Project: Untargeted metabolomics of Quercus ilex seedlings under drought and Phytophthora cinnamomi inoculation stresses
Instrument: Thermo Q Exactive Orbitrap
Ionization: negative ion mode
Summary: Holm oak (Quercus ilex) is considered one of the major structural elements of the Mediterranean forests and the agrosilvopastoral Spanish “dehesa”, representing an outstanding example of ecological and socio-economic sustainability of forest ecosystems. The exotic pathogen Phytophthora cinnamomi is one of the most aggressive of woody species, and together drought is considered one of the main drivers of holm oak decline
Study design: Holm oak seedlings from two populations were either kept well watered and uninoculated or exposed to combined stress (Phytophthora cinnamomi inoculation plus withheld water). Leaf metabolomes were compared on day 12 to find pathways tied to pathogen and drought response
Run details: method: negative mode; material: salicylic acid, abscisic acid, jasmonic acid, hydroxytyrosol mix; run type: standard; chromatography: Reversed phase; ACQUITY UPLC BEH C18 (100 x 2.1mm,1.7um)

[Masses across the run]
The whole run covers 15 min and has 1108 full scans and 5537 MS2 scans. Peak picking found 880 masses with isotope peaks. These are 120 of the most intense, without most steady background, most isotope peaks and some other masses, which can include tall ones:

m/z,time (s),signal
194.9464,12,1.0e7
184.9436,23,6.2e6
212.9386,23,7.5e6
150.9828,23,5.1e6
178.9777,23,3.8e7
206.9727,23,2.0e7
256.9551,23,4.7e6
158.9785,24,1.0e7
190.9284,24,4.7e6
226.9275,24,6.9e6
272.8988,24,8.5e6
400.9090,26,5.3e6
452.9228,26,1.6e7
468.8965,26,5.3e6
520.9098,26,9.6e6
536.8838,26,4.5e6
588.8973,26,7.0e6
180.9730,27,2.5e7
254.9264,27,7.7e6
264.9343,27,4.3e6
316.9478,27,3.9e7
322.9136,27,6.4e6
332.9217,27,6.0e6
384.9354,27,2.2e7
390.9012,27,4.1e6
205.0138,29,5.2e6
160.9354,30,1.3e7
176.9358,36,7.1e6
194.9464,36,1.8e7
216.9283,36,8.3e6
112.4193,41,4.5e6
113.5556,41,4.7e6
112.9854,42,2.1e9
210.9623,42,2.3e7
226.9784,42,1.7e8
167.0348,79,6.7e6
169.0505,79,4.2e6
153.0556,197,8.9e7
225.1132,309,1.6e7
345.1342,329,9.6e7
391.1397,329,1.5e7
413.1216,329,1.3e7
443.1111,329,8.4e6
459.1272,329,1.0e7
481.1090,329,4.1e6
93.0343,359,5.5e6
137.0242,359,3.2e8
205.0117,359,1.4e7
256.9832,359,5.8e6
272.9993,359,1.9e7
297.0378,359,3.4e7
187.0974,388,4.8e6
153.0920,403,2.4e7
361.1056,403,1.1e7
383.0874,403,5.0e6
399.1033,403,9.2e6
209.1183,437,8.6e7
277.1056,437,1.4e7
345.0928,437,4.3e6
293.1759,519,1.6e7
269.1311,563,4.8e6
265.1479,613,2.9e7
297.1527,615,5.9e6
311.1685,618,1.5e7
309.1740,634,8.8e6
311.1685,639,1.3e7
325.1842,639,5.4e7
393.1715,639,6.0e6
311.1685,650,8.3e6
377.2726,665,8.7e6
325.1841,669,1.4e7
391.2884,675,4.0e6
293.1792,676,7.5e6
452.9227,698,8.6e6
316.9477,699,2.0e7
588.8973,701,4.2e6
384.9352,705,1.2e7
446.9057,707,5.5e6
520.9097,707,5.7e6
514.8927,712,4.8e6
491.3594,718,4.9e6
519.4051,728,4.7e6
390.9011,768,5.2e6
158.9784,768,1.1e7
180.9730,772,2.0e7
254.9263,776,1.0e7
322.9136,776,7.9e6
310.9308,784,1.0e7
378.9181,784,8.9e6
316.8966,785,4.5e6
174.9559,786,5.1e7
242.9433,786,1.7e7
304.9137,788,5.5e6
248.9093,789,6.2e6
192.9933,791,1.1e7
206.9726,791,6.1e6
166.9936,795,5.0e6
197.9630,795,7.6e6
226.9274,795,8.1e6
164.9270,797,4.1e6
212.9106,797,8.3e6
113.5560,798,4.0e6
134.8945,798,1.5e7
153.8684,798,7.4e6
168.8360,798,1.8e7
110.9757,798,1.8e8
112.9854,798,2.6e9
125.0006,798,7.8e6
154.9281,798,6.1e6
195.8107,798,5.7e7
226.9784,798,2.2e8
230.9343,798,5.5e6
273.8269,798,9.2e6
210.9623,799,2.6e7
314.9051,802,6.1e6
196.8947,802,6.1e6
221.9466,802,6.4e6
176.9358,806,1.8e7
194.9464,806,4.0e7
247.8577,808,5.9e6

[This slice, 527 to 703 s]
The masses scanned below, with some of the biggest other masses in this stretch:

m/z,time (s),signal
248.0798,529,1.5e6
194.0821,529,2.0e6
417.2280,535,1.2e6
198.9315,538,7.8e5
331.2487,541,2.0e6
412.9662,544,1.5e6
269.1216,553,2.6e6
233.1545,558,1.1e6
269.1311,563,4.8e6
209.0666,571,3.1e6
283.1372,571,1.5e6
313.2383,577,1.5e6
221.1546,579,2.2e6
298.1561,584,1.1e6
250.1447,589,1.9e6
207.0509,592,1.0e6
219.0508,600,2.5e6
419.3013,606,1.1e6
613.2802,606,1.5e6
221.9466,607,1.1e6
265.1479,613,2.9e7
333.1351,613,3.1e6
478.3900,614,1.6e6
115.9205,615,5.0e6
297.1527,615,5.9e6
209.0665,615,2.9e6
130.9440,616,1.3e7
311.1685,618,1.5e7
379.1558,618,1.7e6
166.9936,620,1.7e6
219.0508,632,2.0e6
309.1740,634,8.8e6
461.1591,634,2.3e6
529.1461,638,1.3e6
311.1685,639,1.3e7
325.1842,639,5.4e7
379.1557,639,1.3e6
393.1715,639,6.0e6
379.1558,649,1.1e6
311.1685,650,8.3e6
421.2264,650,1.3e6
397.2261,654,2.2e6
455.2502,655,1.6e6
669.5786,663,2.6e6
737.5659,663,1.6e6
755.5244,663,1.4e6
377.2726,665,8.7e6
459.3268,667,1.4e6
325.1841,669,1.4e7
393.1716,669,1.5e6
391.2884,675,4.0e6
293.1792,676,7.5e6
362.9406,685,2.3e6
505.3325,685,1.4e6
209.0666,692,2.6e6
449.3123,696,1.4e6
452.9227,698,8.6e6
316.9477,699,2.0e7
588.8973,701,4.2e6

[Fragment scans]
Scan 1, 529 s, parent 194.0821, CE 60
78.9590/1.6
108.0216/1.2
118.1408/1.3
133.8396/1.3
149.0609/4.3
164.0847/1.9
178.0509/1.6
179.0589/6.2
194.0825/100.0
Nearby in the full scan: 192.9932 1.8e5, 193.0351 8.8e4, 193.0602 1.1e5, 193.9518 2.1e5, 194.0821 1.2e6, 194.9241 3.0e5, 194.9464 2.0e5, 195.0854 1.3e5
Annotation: Ion C10H12NO3-, likely [M-H]- of C10H13NO3; structure open.
Ranked candidates for C10H13NO3 [M-H]-:
2-tert-butyl-4-nitrophenol, CC(C)(C)c1cc([N+](=O)[O-])ccc1O (0.15)
other (0.85)
Fragment ions:
194.0825 precursor
179.0589 C9H9NO3-•
178.0509 C9H8NO3-
149.0609 C9H9O2-
108.0216 C6H4O2-•

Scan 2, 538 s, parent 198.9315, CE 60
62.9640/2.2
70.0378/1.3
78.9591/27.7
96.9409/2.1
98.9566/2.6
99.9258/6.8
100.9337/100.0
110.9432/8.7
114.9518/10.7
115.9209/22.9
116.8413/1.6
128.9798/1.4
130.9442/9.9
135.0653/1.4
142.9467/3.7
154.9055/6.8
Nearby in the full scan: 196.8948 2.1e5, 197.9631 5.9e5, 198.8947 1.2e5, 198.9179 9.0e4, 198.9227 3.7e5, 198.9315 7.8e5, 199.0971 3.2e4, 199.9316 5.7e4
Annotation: Reads as inorganic or metal-containing ion.

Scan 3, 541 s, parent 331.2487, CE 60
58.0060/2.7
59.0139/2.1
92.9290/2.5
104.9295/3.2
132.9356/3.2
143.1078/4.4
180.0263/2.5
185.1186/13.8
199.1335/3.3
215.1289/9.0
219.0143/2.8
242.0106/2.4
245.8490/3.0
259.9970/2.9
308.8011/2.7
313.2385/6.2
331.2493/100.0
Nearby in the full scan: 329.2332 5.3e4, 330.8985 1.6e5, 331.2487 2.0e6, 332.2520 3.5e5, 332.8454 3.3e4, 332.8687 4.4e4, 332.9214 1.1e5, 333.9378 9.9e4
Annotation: Ion formula C18H35O5-; adduct and structure open.
Ranked candidates for C18H36O5 [M-H]-:
Isophloionolic acid, O=C(O)CCCCCCCC(O)C(O)CCCCCCCCO (0.07)
10,11,12-trihydroxyoctadecanoic acid, CCCCCCC(O)C(O)C(O)CCCCCCCCC(=O)O (0.03)
other (0.90)
Fragment ions:
331.2493 precursor
313.2385 C18H33O4-
215.1289 C11H19O4-
199.1335 C11H19O3-
185.1186 C10H17O3-
143.1078 C8H15O2-
59.0139 C2H3O2-

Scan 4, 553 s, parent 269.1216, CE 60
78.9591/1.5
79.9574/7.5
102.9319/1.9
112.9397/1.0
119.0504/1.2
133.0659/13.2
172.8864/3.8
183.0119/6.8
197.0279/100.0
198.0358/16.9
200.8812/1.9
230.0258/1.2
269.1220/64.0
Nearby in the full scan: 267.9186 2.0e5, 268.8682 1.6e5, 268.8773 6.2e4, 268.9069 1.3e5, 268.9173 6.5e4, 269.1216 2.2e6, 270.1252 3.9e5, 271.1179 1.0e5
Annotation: Ion C14H21O3S-, likely [M-H]- of C14H22O3S; structure open. Likely class: Benzene and substituted derivatives.
Ranked candidates for C14H22O3S [M-H]-:
4-(2,4,4-trimethylpentan-2-yl)benzenesulfonic acid, CC(C)(C)CC(C)(C)c1ccc(S(=O)(=O)O)cc1 (0.19)
4-(2-methylheptan-2-yl)benzenesulfonic acid, CCCCCC(C)(C)c1ccc(S(=O)(=O)O)cc1 (0.13)
other (0.68)
Fragment ions:
269.1220 precursor
198.0358 C9H10O3S-•
197.0279 C9H9O3S-
183.0119 C8H7O3S-
133.0659 C9H9O-

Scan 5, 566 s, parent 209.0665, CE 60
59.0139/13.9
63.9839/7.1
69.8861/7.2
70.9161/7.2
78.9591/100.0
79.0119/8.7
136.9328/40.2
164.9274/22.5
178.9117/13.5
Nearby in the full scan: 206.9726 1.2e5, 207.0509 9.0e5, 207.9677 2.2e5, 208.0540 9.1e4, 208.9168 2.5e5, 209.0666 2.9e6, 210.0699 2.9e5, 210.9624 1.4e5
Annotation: Ion formula probably C7H13O7-. Some main peaks are unassigned, so the spectrum may be mixed.

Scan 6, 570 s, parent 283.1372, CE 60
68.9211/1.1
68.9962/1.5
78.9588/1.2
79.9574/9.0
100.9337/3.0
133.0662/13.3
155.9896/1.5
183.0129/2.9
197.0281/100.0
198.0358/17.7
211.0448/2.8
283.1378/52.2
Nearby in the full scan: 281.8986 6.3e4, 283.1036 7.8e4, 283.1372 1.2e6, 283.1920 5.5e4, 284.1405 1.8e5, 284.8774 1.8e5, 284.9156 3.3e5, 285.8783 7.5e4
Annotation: Ion C15H23O3S-, likely [M-H]- of C15H24O3S; structure open. Likely class: Benzene and substituted derivatives.
Ranked candidates for C15H24O3S [M-H]-:
CCCCCCC(C)(C)c1ccc(S(=O)(=O)O)cc1 (in silico) (0.17)
other (0.83)
Fragment ions:
283.1378 precursor
198.0358 C9H10O3S-•
197.0281 C9H9O3S-
133.0662 C9H9O-

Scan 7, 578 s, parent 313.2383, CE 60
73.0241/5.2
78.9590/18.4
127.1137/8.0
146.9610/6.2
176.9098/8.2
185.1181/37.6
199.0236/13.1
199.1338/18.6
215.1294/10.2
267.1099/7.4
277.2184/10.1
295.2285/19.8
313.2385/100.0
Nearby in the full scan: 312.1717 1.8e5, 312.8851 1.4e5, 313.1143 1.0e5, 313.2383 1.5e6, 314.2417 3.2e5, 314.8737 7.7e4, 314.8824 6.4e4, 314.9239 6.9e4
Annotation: Ion C18H33O4-, likely [M-H]- of C18H34O4; structure open.
Ranked candidates for C18H34O4 [M-H]-:
CCCCCCC1OC1C(O)CCCCCCCCC(=O)O (in silico) (0.09)
other (0.91)
Fragment ions:
313.2385 precursor
295.2285 C18H31O3-
277.2184 C18H29O2-
215.1294 C11H19O4-
199.1338 C11H19O3-
185.1181 C10H17O3-
127.1137 C8H15O-

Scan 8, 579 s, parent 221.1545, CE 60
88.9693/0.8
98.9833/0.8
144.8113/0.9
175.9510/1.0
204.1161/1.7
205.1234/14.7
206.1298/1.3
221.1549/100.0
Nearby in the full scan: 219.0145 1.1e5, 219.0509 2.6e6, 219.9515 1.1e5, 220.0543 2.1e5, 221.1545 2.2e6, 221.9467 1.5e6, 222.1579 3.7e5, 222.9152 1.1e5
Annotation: Ion C14H21O2-, likely [M-H]- of C14H22O2; structure open.
Ranked candidates for C14H22O2 [M-H]-:
2,5-Di-tert-butylhydroquinone, CC(C)(C)c1cc(O)c(C(C)(C)C)cc1O (0.21)
2,6-Di-tert-butylhydroquinone, CC(C)(C)c1cc(O)cc(C(C)(C)C)c1O (0.06)
other (0.73)
Fragment ions:
221.1549 precursor
205.1234 C13H17O2-

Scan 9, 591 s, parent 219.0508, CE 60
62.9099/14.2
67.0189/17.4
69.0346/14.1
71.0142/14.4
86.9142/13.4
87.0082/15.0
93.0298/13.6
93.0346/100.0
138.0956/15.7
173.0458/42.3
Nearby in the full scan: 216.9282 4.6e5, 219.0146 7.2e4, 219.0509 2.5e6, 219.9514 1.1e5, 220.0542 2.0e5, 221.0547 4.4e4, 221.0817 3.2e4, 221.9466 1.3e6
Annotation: Ion formula C8H11O7-; adduct and structure open. A better scan would help confirm this.
Fragment ions:
173.0458 C7H9O5-
93.0346 C6H5O-
87.0082 C3H3O3-
71.0142 C3H3O2-
69.0346 C4H5O-
67.0189 C4H3O-

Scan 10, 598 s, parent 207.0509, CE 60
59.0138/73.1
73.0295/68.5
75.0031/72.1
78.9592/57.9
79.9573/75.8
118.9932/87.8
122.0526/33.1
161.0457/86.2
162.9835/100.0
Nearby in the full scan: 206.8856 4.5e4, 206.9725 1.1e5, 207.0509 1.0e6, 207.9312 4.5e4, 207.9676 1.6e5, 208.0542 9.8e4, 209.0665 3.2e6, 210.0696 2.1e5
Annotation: Ion formula C7H11O7-; adduct and structure open. Some main peaks are unassigned, so the spectrum may be mixed.

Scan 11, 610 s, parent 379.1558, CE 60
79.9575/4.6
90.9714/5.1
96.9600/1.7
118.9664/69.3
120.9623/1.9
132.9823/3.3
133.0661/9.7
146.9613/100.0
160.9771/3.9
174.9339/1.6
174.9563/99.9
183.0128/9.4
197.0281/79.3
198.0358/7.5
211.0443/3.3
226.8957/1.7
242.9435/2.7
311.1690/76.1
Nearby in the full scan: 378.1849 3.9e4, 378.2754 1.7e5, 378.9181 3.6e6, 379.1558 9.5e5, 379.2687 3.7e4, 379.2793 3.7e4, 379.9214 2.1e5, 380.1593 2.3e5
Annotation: Ion formula C18H28NaO5S-; adduct and structure open. This ion alone may not settle the call. Some main peaks are unassigned, so the spectrum may be mixed. The spectrum may be mixed.

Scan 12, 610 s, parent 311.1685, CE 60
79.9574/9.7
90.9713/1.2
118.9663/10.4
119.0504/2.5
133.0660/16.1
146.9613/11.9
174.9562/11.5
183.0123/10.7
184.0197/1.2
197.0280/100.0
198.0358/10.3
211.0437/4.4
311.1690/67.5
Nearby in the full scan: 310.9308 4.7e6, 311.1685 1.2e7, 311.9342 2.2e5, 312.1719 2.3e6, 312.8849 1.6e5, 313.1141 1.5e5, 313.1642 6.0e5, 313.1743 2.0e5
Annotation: Ion C17H27O3S-, likely [M-H]- of C17H28O3S; structure open. Likely class: Benzene and substituted derivatives.
Ranked candidates for C17H28O3S [M-H]-:
4-undecan-3-ylbenzenesulfonic acid, CCCCCCCCC(CC)c1ccc(S(=O)(=O)O)cc1 (0.11)
CCCCCCCCC(C)(C)c1ccc(S(=O)(=O)O)cc1 (in silico) (0.06)
other (0.83)
Fragment ions:
311.1690 precursor
211.0437 C10H11O3S-
198.0358 C9H10O3S-•
197.0280 C9H9O3S-
183.0123 C8H7O3S-
133.0660 C9H9O-

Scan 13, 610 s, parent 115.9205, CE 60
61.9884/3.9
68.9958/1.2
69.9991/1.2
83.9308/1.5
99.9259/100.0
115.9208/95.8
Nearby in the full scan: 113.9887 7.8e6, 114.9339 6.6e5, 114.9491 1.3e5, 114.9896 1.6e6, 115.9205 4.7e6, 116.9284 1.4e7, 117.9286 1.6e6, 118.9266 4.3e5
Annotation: Reads as inorganic or metal-containing ion.

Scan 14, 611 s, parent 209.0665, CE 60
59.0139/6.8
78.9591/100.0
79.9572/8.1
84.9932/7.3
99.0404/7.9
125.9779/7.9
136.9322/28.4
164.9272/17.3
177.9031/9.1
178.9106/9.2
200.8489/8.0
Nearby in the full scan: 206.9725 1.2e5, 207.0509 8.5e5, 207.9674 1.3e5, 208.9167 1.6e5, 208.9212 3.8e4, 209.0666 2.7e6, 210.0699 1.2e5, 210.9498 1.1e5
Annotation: Ion formula probably C7H13O7-. Some main peaks are unassigned, so the spectrum may be mixed.

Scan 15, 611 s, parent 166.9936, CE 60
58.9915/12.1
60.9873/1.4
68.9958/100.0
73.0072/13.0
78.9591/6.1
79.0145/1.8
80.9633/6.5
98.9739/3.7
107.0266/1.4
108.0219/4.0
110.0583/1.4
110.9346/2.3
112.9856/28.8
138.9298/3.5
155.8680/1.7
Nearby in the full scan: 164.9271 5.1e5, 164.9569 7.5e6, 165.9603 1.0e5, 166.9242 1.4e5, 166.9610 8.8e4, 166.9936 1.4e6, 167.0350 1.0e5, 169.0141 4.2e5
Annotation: [M-H]- of C3H2F6O, probably Hexafluoro-2-propanol, OC(C(F)(F)F)C(F)(F)F.
Ranked candidates for C3H2F6O [M-H]-:
Hexafluoro-2-propanol, OC(C(F)(F)F)C(F)(F)F (0.72)
other (0.28)
Fragment ions:
68.9958 CF3-

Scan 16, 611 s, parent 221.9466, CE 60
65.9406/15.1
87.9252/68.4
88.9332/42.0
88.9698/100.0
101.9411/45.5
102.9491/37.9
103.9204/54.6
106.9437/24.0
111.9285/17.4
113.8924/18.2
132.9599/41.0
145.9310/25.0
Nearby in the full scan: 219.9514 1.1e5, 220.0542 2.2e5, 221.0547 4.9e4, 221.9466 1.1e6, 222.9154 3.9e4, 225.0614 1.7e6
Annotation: Reads as inorganic or metal-containing ion.

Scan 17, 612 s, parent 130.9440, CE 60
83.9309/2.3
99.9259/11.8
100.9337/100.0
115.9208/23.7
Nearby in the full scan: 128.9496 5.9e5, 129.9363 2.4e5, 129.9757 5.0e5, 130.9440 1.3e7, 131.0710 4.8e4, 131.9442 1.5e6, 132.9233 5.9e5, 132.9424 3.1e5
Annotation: Reads as inorganic or metal-containing ion.

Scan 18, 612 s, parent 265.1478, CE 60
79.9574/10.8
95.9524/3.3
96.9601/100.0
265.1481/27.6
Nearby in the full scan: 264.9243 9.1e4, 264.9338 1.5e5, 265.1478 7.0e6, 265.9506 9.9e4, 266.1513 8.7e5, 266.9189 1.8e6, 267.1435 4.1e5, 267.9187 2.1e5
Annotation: [M-H]- of C12H26O4S: Dodecyl sulfate, CCCCCCCCCCCCOS(=O)(=O)O, or an isomer much like it. Likely class: Organic sulfuric acids and derivatives.
Fragment ions:
265.1481 precursor
96.9601 HO4S-

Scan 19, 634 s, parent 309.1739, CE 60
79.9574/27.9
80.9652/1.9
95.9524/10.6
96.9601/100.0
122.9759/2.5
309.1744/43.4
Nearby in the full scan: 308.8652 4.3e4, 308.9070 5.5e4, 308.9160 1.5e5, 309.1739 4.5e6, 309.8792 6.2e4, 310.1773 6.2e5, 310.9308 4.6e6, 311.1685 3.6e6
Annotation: [M-H]- of C14H30O5S; probably C12-ae1s (tentative), CCCCCCCCCCCCOCCOS(=O)(=O)O or a near isomer. Likely class: Organic sulfuric acids and derivatives.
Fragment ions:
309.1744 precursor
96.9601 HO4S-

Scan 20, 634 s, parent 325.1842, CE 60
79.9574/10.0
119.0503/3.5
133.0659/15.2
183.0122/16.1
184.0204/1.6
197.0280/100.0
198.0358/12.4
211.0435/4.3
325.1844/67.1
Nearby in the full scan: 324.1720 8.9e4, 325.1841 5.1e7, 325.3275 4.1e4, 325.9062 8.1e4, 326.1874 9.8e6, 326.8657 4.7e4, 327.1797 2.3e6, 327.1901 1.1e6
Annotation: Ion formula C18H29O3S-; adduct and structure open. Likely class: Benzene and substituted derivatives.
Fragment ions:
325.1844 precursor
211.0435 C10H11O3S-
198.0358 C9H10O3S-•
197.0280 C9H9O3S-
183.0122 C8H7O3S-
133.0659 C9H9O-

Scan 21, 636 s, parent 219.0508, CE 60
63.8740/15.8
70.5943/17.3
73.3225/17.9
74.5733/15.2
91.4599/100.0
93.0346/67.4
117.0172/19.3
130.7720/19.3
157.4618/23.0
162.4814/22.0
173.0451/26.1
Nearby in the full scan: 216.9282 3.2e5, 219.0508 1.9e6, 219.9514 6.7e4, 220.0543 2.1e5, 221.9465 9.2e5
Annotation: Ion formula C8H11O7-; adduct and structure open. Some main peaks are unassigned, so the spectrum may be mixed.

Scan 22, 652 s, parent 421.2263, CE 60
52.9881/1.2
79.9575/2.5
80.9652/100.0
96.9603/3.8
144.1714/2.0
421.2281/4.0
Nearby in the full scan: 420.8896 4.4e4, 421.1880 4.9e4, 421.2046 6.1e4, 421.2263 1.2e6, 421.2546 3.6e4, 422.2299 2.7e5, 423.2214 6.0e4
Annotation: Ion C20H37O7S-, likely [M-H]- of C20H38O7S; structure open. Likely class: Fatty Acyls.
Fragment ions:
421.2281 precursor
80.9652 HO3S-

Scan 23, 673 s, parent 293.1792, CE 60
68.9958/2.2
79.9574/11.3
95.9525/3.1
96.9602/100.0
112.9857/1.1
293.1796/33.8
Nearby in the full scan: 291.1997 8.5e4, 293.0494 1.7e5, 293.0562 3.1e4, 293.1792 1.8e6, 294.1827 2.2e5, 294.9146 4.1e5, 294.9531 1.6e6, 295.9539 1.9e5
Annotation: Ion C14H29O4S-, likely [M-H]- of C14H30O4S; structure open. Likely class: Organic sulfuric acids and derivatives.
Fragment ions:
293.1796 precursor
96.9602 HO4S-

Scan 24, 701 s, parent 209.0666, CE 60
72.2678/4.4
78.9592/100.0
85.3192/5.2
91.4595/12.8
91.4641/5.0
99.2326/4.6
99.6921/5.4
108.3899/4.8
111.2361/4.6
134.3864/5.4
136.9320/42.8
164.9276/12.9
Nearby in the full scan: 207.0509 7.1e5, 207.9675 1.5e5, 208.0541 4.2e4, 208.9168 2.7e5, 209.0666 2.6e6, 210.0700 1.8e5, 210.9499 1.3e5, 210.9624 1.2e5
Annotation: Ion formula probably C7H13O7-. Some main peaks are unassigned, so the spectrum may be mixed.

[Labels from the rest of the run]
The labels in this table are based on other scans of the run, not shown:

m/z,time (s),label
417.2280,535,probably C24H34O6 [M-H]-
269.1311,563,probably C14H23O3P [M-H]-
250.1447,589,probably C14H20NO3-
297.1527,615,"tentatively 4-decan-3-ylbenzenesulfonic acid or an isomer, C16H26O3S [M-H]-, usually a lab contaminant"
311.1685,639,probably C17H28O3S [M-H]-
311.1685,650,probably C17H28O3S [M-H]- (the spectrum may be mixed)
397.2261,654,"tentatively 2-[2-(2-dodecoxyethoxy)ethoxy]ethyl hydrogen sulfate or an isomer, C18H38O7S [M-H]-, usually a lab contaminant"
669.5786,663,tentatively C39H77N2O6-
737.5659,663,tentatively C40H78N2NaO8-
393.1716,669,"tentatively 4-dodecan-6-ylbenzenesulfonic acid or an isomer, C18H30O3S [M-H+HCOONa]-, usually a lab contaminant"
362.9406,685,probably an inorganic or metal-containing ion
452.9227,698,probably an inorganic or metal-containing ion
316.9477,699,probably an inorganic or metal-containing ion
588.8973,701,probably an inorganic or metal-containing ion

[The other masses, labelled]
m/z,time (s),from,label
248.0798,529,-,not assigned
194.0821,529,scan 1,probably C10H13NO3 [M-H]-
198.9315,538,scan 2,probably an inorganic or metal-containing ion
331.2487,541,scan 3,C18H35O5-
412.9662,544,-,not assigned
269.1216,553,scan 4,probably C14H22O3S [M-H]-
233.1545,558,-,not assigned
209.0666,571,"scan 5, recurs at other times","tentatively C7H13O7- (the spectrum may be mixed) (perhaps background, or a peak's tail)"
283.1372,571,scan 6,probably C15H24O3S [M-H]-
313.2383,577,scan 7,probably C18H34O4 [M-H]-
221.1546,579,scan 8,probably C14H22O2 [M-H]-
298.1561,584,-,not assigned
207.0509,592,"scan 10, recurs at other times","probably C7H11O7- (the spectrum may be mixed) (perhaps background, or a peak's tail)"
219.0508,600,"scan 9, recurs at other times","probably C8H11O7- (perhaps background, or a peak's tail)"
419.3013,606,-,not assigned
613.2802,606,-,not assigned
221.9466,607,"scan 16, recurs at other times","probably an inorganic or metal-containing ion (perhaps background, or a peak's tail)"
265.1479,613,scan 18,"Dodecyl sulfate or an isomer, C12H26O4S [M-H]-, usually a lab contaminant"
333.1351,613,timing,"probably [M-H+HCOONa]- of the molecule that gives 265.1479 (Dodecyl sulfate or an isomer), usually a lab contaminant"
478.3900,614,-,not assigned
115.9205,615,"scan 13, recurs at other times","probably an inorganic or metal-containing ion (perhaps background, or a peak's tail)"
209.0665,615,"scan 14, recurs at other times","tentatively C7H13O7- (the spectrum may be mixed) (perhaps background, or a peak's tail)"
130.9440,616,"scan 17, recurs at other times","probably an inorganic or metal-containing ion (perhaps background, or a peak's tail)"
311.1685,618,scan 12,probably C17H28O3S [M-H]-
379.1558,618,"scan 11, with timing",probably [M-H+HCOONa]- of the molecule that gives 311.1685 (C17H28O3S)
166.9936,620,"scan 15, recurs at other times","likely Hexafluoro-2-propanol, C3H2F6O [M-H]- (perhaps background, or a peak's tail)"
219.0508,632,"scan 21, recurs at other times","probably C8H11O7- (the spectrum may be mixed) (perhaps background, or a peak's tail)"
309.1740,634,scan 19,"likely C12-ae1s (tentative) or an isomer, C14H30O5S [M-H]-, usually a lab contaminant"
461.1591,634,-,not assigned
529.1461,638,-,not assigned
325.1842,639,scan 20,C18H29O3S-
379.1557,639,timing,probably [M-H+HCOONa]- of the molecule that gives 311.1685 (C17H28O3S)
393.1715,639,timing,probably [M-H+CH3COONa]- of the molecule that gives 311.1685 (C17H28O3S)
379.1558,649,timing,probably [M-H+HCOONa]- of the molecule that gives 311.1685 (C17H28O3S)
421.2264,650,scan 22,probably C20H38O7S [M-H]-
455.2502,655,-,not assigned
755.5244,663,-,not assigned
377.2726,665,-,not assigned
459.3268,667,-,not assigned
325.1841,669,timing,"probably [M-H]- of the molecule that gives 393.1716 (tentatively 4-dodecan-6-ylbenzenesulfonic acid or an isomer), usually a lab contaminant"
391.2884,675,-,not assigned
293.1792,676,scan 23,probably C14H30O4S [M-H]-
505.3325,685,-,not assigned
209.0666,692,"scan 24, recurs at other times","tentatively C7H13O7- (the spectrum may be mixed) (perhaps background, or a peak's tail)"
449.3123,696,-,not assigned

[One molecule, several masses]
- At 613 s, 2 masses probably come from one molecule, Dodecyl sulfate or an isomer (C12H26O4S), usually a lab contaminant: 265.1479 [M-H]- and 333.1351 [M-H+HCOONa]-.
- At 618 s, 2 masses probably come from one molecule, C17H28O3S: 311.1685 [M-H]- and 379.1558 [M-H+HCOONa]-.
- At 639 s, 3 masses probably come from one molecule, C17H28O3S: 311.1685 [M-H]-, 379.1557 [M-H+HCOONa]- and 393.1715 [M-H+CH3COONa]-.
- At 650 s, 2 masses probably come from one molecule, C17H28O3S: 311.1685 [M-H]- and 379.1558 [M-H+HCOONa]-.
- At 669 s, 2 masses probably come from one molecule, tentatively 4-dodecan-6-ylbenzenesulfonic acid or an isomer (C18H30O3S), usually a lab contaminant: 393.1716 [M-H+HCOONa]- and 325.1841 [M-H]-.